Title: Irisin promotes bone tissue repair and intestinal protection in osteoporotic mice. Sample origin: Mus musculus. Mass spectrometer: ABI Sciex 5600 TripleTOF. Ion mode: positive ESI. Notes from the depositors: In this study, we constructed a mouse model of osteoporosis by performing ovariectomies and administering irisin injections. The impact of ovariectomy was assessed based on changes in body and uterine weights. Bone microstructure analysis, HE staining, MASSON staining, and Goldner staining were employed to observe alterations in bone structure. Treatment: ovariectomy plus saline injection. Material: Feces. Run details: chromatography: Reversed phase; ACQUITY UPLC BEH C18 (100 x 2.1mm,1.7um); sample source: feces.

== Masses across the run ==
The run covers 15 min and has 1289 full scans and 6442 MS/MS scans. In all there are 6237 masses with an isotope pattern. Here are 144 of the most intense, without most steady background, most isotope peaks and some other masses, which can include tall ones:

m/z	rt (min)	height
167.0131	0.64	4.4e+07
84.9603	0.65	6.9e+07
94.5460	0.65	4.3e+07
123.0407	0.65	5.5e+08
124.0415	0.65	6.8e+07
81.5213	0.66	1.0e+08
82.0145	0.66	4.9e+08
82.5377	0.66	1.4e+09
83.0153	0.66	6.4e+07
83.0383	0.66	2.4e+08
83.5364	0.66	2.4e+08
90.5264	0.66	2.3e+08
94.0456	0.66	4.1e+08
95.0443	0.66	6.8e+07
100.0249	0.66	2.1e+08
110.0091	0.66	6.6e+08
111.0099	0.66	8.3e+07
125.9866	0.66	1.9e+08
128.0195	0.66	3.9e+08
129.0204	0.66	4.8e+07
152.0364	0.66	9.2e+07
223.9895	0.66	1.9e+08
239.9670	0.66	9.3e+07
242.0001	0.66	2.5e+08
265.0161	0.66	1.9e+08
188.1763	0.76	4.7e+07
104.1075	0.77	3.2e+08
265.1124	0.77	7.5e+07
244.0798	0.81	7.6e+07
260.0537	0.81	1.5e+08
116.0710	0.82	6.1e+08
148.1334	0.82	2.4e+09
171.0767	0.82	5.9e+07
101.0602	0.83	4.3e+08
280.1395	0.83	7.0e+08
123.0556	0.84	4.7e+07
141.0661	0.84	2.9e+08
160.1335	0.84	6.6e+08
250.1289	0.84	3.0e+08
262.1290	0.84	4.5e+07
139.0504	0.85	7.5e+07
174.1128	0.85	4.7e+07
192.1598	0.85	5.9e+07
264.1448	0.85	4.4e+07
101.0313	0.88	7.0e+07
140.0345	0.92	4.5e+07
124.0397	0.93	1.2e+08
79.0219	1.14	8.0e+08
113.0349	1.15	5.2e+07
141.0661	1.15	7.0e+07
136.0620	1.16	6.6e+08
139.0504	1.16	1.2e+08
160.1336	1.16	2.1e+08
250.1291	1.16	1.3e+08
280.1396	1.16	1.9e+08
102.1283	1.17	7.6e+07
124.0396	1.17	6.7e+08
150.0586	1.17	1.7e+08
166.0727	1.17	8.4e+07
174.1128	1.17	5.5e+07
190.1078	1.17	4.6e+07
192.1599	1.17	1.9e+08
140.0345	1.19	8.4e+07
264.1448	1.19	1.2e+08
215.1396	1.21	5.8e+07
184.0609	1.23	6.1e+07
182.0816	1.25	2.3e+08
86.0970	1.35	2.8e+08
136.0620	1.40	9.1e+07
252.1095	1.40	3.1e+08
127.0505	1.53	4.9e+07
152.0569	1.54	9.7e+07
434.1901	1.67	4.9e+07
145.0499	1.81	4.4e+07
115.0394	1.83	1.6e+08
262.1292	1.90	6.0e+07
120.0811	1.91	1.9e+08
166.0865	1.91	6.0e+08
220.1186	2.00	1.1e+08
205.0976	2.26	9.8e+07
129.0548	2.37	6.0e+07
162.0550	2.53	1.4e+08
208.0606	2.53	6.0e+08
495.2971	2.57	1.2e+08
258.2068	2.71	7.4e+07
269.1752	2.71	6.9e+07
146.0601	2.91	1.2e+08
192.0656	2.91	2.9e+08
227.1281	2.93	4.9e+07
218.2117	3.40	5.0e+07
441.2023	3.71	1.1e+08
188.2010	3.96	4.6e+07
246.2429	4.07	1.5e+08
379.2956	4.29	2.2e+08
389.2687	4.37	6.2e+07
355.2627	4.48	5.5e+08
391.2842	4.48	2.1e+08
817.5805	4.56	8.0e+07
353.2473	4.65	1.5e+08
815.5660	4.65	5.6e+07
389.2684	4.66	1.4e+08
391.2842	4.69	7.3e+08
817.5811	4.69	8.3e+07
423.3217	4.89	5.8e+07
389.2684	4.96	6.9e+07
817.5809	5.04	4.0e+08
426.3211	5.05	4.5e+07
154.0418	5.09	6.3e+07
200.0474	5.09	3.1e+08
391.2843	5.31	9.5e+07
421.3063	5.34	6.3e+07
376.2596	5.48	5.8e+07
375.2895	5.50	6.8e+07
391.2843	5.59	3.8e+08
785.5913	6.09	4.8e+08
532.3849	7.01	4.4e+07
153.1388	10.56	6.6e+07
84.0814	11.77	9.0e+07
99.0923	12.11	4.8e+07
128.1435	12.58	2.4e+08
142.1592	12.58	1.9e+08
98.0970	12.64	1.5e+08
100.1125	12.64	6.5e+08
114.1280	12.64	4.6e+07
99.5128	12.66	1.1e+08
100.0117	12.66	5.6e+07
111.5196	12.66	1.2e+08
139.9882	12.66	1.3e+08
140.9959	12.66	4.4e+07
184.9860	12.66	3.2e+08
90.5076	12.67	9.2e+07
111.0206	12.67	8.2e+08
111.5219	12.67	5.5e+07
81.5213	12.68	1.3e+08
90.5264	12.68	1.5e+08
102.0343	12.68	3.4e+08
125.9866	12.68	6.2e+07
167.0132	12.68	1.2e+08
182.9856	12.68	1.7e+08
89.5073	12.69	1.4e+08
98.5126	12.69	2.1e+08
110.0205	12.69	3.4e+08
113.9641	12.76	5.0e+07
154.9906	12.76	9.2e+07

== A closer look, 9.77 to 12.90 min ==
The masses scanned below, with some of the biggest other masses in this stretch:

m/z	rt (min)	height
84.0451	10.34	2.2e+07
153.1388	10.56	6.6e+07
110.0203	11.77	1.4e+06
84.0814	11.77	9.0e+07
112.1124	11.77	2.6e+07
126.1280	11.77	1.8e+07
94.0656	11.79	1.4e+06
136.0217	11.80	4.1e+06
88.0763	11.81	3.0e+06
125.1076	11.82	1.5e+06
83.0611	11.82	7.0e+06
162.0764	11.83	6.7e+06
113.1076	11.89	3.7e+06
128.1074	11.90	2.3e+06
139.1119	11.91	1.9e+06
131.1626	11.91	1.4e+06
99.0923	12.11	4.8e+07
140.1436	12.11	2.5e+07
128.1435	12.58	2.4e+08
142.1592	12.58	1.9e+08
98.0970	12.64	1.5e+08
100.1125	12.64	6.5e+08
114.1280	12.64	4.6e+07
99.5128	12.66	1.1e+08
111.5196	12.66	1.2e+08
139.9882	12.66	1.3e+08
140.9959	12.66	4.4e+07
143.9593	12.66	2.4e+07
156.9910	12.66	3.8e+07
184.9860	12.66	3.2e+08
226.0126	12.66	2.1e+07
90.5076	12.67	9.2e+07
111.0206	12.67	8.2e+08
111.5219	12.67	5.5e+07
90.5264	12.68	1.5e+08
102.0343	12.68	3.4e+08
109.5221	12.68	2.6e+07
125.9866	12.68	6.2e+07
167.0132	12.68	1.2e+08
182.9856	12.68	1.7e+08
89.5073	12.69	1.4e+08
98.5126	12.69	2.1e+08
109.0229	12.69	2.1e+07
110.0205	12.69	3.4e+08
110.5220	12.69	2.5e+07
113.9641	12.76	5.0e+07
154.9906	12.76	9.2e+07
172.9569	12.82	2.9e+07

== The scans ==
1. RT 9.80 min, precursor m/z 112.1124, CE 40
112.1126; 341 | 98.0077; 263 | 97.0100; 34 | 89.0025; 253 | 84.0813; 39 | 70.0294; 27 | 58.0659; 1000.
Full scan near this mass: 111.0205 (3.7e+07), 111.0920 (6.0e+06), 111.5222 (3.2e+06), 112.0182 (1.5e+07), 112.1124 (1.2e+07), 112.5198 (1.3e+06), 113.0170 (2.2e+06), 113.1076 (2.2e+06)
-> Best ion formula, uncertain: C7H14N+. Estimated probability 0.87. The spectrum may be mixed.
Peak formulas, by exact mass:
- 58.0659 = C3H8N+ loss of C4H6
- 112.1126 = C7H14N+ (precursor)
Chance of each structure:
- 1,1-dimethyl-3,6-dihydro-2H-pyridin-1-ium, C[N+]1(C)CC=CCC1 as [M]+, p=17%
- 1-ethyl-3,6-dihydro-2H-pyridine, CCN1CC=CCC1 as [M+H]+, p=10%
- something else, p=73%

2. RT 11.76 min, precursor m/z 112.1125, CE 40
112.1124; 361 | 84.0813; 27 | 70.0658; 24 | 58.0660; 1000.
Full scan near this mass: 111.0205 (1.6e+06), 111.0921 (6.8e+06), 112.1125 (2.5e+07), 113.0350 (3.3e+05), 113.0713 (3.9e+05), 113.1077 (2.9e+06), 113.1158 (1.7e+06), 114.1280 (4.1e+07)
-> Composition C7H14N+; not identified further. Estimated probability 0.91.
Peak formulas, by exact mass:
- 58.0660 = C3H8N+ loss of C4H6
- 112.1124 = C7H14N+ (precursor)
Chance of each structure for C7H14N [M]+:
- 1,1-dimethyl-3,6-dihydro-2H-pyridin-1-ium, C[N+]1(C)CC=CCC1, p=41%
- C=CC1CC[N+]1(C)C (in silico), p=3%
- something else, p=56%

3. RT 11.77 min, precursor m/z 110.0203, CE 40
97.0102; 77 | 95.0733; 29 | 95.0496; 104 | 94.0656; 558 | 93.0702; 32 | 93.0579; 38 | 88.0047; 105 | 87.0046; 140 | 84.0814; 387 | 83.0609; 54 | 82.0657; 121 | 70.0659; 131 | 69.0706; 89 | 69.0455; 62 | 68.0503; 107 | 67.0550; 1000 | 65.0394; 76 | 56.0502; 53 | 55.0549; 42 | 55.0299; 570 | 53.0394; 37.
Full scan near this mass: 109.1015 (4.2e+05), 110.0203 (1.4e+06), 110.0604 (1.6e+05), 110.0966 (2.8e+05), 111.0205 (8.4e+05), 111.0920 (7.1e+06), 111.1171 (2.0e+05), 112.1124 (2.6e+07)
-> Small ions: 65.0394 C5H5+. Formula: undetermined. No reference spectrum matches.

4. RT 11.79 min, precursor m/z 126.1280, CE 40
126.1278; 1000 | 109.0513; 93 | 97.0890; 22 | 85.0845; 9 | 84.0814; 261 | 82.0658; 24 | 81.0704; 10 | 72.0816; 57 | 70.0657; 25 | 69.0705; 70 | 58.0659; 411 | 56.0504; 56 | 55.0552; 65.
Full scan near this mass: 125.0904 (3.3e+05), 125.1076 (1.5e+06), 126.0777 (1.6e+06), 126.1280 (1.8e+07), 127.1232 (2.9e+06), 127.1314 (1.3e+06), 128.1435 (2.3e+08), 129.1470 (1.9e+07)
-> Composition C8H16N+; not identified further. Estimated probability 0.97.
Peak formulas, by exact mass:
- 55.0552 = C4H7+ loss of C4H9N
- 56.0504 = C3H6N+ loss of C5H10
- 58.0659 = C3H8N+ loss of C5H8
- 69.0705 = C5H9+ loss of C3H7N
- 70.0657 = C4H8N+ loss of C4H8
- 72.0816 = C4H10N+ loss of C4H6
- 82.0658 = C5H8N+ loss of C3H8
- 84.0814 = C5H10N+ loss of C3H6
- 126.1278 = C8H16N+ (precursor)

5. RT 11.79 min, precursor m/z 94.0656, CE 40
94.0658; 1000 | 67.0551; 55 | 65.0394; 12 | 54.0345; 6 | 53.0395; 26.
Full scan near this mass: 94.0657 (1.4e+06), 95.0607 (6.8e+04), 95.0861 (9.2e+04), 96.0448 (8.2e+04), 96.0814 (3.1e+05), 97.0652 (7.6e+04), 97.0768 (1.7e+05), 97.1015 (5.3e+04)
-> Composition C6H8N+; not identified further. Estimated probability 0.93.
Peak formulas, by exact mass:
- 53.0395 = C4H5+ loss of C2H3N
- 54.0345 = C3H4N+ loss of C3H4
- 65.0394 = C5H5+ loss of CH3N
- 67.0551 = C5H7+ loss of HCN
- 94.0658 = C6H8N+ (precursor)

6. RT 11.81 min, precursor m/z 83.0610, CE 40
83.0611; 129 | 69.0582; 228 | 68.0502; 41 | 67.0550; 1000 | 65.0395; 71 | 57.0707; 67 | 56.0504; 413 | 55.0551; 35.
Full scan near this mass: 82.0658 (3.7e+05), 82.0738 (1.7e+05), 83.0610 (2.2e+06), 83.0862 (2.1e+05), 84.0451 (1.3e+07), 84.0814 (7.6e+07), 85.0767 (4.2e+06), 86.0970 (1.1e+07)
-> Precursor loses HCN to 56.0504. Small ions: 56.0504 C3H6N+. Formula: undetermined. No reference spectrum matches.

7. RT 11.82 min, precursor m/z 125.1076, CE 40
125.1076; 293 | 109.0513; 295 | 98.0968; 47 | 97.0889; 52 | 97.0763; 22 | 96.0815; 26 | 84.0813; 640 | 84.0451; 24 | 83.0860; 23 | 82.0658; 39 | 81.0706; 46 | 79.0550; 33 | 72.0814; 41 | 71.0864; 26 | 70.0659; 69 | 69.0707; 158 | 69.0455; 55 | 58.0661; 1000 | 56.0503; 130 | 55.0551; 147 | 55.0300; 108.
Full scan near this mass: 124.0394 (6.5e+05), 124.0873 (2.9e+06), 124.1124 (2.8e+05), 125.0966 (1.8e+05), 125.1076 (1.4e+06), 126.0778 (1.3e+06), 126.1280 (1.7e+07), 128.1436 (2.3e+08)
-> Composition C7H13N2+; not identified further. Estimated probability 0.94.
Peak formulas, by exact mass:
- 55.0300 = C2H3N2+ loss of C5H10
- 55.0551 = C4H7+ loss of C3H6N2
- 56.0503 = C3H6N+ loss of C4H7N
- 58.0661 = C3H8N+ loss of C4H5N
- 69.0455 = C3H5N2+ loss of C4H8
- 69.0707 = C5H9+ loss of C2H4N2
- 70.0659 = C4H8N+ loss of C3H5N
- 72.0814 = C4H10N+ loss of C3H3N
- 81.0706 = C6H9+ loss of CH4N2
- 84.0813 = C5H10N+ loss of C2H3N
- 98.0968 = C6H12N+ loss of HCN
- 125.1076 = C7H13N2+ (precursor)

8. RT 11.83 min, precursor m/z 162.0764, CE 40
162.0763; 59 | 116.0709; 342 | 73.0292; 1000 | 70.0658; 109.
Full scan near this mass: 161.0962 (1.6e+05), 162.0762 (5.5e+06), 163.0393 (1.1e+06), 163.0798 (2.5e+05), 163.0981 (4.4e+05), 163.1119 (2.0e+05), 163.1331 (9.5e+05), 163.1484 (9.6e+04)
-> Composition C6H12NO4+; not identified further. Estimated probability 0.99.
Peak formulas, by exact mass:
- 70.0658 = C4H8N+ loss of C2H4O4
- 73.0292 = C3H5O2+ loss of C3H7NO2
- 116.0709 = C5H10NO2+ loss of CH2O2
- 162.0763 = C6H12NO4+ (precursor)

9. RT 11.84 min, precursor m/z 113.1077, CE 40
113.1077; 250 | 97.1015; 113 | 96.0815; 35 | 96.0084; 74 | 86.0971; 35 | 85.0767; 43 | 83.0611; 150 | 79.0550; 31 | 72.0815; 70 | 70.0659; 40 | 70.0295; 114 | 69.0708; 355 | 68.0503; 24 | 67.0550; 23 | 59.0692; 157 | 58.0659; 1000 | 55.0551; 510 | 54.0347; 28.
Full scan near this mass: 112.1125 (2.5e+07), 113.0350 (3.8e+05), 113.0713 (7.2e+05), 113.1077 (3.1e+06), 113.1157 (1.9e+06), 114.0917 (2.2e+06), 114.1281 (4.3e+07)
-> Composition C6H13N2+; not identified further. Estimated probability 0.99.
Peak formulas, by exact mass:
- 55.0551 = C4H7+ loss of C2H6N2
- 58.0659 = C3H8N+ loss of C3H5N
- 69.0708 = C5H9+ loss of CH4N2
- 72.0815 = C4H10N+ loss of C2H3N
- 83.0611 = C4H7N2+ loss of C2H6
- 85.0767 = C4H9N2+ loss of C2H4
- 113.1077 = C6H13N2+ (precursor)

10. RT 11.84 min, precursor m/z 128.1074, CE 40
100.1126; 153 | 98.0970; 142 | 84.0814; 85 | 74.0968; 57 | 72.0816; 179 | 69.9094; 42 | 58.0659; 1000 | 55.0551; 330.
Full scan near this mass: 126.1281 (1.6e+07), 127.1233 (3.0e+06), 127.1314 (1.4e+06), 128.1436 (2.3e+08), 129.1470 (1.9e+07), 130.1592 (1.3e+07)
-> Composition C7H14NO+; not identified further. Estimated probability 0.96.
Peak formulas, by exact mass:
- 55.0551 = C4H7+ loss of C3H7NO
- 58.0659 = C3H8N+ loss of C4H6O
- 72.0816 = C4H10N+ loss of C3H4O
- 74.0968 = C4H12N+ loss of C3H2O
- 84.0814 = C5H10N+ loss of C2H4O
- 98.0970 = C6H12N+ loss of CH2O
- 100.1126 = C6H14N+ loss of CO

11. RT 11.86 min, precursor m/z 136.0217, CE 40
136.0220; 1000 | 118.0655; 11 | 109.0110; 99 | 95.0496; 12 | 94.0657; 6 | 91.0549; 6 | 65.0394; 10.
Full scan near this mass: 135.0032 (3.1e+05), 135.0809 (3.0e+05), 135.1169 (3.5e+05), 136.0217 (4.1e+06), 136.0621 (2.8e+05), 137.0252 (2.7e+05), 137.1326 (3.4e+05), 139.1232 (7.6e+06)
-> Composition C7H6NS+; not identified further. Estimated probability 1.00.
Peak formulas, by exact mass:
- 65.0394 = C5H5+ loss of C2HNS
- 109.0110 = C6H5S+ loss of HCN
- 136.0220 = C7H6NS+ (precursor)

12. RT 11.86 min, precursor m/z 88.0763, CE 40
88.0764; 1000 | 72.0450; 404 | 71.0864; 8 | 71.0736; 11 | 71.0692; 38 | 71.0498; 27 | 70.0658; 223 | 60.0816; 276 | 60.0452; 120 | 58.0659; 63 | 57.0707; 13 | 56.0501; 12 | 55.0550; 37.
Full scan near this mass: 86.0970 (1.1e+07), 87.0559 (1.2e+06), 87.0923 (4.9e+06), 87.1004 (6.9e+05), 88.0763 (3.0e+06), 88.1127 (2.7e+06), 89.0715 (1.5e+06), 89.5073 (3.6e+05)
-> Likely formula C4H9NO ([M+H]+, ion C4H10NO+). Estimated probability 0.87.
Peak formulas, by exact mass:
- 58.0659 = C3H8N+ loss of CH2O
- 60.0452 = C2H6NO+ loss of C2H4
- 60.0816 = C3H10N+ loss of CO
- 70.0658 = C4H8N+ loss of H2O
- 71.0498 = C4H7O+ loss of NH3
- 72.0450 = C3H6NO+ loss of CH4
- 88.0764 = C4H10NO+ (precursor)
Chance of each structure for C4H9NO [M+H]+:
- Dimethylacetamide, CC(=O)N(C)C, p=32%
- Isobutyramide, CC(C)C(N)=O, p=13%
- Butyramide, CCCC(N)=O, p=7%
- 2-methylazetidin-2-ol, CC1(O)CCN1, p=6%
- 2-amino-2-methylcyclopropan-1-ol, CC1(N)CC1O, p=4%
- something else, p=38%

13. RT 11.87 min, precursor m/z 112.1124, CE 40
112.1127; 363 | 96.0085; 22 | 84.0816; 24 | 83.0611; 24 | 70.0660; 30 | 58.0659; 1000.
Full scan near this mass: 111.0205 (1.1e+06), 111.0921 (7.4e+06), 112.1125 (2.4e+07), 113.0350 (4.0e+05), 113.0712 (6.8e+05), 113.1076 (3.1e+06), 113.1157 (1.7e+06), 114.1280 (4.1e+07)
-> Composition C7H14N+; not identified further. Estimated probability 0.91.
Peak formulas, by exact mass:
- 58.0659 = C3H8N+ loss of C4H6
- 112.1127 = C7H14N+ (precursor)
Chance of each structure for C7H14N [M]+:
- 1,1-dimethyl-3,6-dihydro-2H-pyridin-1-ium, C[N+]1(C)CC=CCC1, p=41%
- C=CC1CC[N+]1(C)C (in silico), p=3%
- something else, p=56%

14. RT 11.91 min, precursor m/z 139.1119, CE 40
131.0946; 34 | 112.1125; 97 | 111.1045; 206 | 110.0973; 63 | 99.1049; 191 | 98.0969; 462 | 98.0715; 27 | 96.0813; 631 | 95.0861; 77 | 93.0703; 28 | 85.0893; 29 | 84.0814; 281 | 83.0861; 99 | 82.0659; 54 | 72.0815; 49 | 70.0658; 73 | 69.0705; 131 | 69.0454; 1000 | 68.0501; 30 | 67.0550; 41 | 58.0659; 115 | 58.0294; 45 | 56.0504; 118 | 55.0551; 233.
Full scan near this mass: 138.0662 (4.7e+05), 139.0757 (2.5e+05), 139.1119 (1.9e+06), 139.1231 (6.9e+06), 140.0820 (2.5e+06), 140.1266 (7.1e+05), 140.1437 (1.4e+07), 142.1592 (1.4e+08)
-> Small ions: 110.0973 C7H12N+, 98.0969 C6H12N+, 96.0813 C6H10N+, 95.0861 C7H11+, 84.0814 C5H10N+, 83.0861 C6H11+, 82.0659 C5H8N+, 70.0658 C4H8N+, 69.0705 C5H9+, 69.0454 C3H5N2+, 55.0551 C4H7+. Often a marker: 84.0814 (lysine or pipecolate immonium); isomers are possible. Formula: undetermined. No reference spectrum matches. The spectrum may be mixed.

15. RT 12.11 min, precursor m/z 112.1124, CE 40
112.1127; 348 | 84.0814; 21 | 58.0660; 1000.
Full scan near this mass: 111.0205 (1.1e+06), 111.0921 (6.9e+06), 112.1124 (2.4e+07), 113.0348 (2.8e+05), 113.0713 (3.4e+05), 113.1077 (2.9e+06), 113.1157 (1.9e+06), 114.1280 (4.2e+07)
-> Composition C7H14N+; not identified further. Estimated probability 0.91.
Peak formulas, by exact mass:
- 58.0660 = C3H8N+ loss of C4H6
- 112.1127 = C7H14N+ (precursor)
Chance of each structure for C7H14N [M]+:
- 1,1-dimethyl-3,6-dihydro-2H-pyridin-1-ium, C[N+]1(C)CC=CCC1, p=41%
- C=CC1CC[N+]1(C)C (in silico), p=3%
- something else, p=56%

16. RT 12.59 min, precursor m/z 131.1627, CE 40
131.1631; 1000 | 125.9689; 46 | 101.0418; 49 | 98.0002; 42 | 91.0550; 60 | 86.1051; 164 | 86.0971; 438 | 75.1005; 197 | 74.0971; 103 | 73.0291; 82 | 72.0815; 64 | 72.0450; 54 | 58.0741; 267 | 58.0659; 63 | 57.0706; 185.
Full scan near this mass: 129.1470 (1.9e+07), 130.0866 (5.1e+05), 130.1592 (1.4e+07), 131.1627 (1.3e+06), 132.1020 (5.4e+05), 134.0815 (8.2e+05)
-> Precursor loses C2H7N to 86.1051, C4H8 to 75.1005. Formula: undetermined. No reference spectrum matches.

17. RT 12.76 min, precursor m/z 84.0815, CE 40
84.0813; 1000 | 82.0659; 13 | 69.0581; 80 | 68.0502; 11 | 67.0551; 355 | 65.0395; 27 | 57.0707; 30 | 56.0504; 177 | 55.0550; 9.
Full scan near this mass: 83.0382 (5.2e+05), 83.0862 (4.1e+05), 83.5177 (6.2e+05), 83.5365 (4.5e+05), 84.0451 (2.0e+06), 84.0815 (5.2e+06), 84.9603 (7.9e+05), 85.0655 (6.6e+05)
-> Likely formula C5H9N ([M+H]+, ion C5H10N+). Estimated probability 0.83.
Peak formulas, by exact mass:
- 56.0504 = C3H6N+ loss of C2H4
- 57.0707 = C4H9+ loss of HCN
- 67.0551 = C5H7+ loss of NH3
- 84.0813 = C5H10N+ (precursor)

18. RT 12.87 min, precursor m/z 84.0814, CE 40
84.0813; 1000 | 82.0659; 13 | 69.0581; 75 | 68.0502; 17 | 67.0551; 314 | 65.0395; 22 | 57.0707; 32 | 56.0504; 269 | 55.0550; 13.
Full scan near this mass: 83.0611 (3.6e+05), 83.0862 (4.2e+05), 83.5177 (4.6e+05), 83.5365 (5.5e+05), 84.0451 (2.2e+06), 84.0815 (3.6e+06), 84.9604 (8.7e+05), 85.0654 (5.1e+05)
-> Likely formula C5H9N ([M+H]+, ion C5H10N+). Estimated probability 0.83.
Peak formulas, by exact mass:
- 55.0550 = C4H7+ loss of CH3N
- 56.0504 = C3H6N+ loss of C2H4
- 57.0707 = C4H9+ loss of HCN
- 67.0551 = C5H7+ loss of NH3
- 68.0502 = C4H6N+ loss of CH4
- 84.0813 = C5H10N+ (precursor)

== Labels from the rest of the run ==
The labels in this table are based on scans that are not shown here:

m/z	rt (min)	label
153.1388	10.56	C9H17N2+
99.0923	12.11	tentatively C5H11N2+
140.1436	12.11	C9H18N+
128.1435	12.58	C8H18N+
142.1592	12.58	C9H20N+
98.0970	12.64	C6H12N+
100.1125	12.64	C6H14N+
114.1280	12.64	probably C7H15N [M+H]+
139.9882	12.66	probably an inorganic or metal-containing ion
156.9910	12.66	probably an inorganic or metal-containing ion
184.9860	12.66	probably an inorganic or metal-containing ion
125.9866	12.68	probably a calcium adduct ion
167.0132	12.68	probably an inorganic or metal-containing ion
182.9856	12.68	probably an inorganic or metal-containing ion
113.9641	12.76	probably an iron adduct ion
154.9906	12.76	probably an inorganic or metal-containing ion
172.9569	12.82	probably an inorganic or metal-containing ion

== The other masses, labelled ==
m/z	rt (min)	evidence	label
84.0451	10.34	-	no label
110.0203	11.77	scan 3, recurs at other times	no label (perhaps background, or a peak's tail)
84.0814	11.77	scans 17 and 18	probably C5H9N [M+H]+
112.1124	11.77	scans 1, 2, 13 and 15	tentatively C7H14N+ (the spectrum may be mixed)
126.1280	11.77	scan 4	C8H16N+
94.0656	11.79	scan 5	C6H8N+
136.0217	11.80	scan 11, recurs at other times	C7H6NS+ (perhaps background, or a peak's tail)
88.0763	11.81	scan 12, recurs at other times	probably C4H9NO [M+H]+ (perhaps background, or a peak's tail)
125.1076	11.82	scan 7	C7H13N2+
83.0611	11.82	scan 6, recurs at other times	no label (perhaps background, or a peak's tail)
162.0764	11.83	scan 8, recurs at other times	C6H12NO4+ (perhaps background, or a peak's tail)
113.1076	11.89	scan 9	C6H13N2+
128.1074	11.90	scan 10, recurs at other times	C7H14NO+ (perhaps background, or a peak's tail)
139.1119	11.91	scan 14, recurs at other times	no label (perhaps background, or a peak's tail)
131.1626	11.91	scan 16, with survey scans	probably an isotope peak of 130.1592
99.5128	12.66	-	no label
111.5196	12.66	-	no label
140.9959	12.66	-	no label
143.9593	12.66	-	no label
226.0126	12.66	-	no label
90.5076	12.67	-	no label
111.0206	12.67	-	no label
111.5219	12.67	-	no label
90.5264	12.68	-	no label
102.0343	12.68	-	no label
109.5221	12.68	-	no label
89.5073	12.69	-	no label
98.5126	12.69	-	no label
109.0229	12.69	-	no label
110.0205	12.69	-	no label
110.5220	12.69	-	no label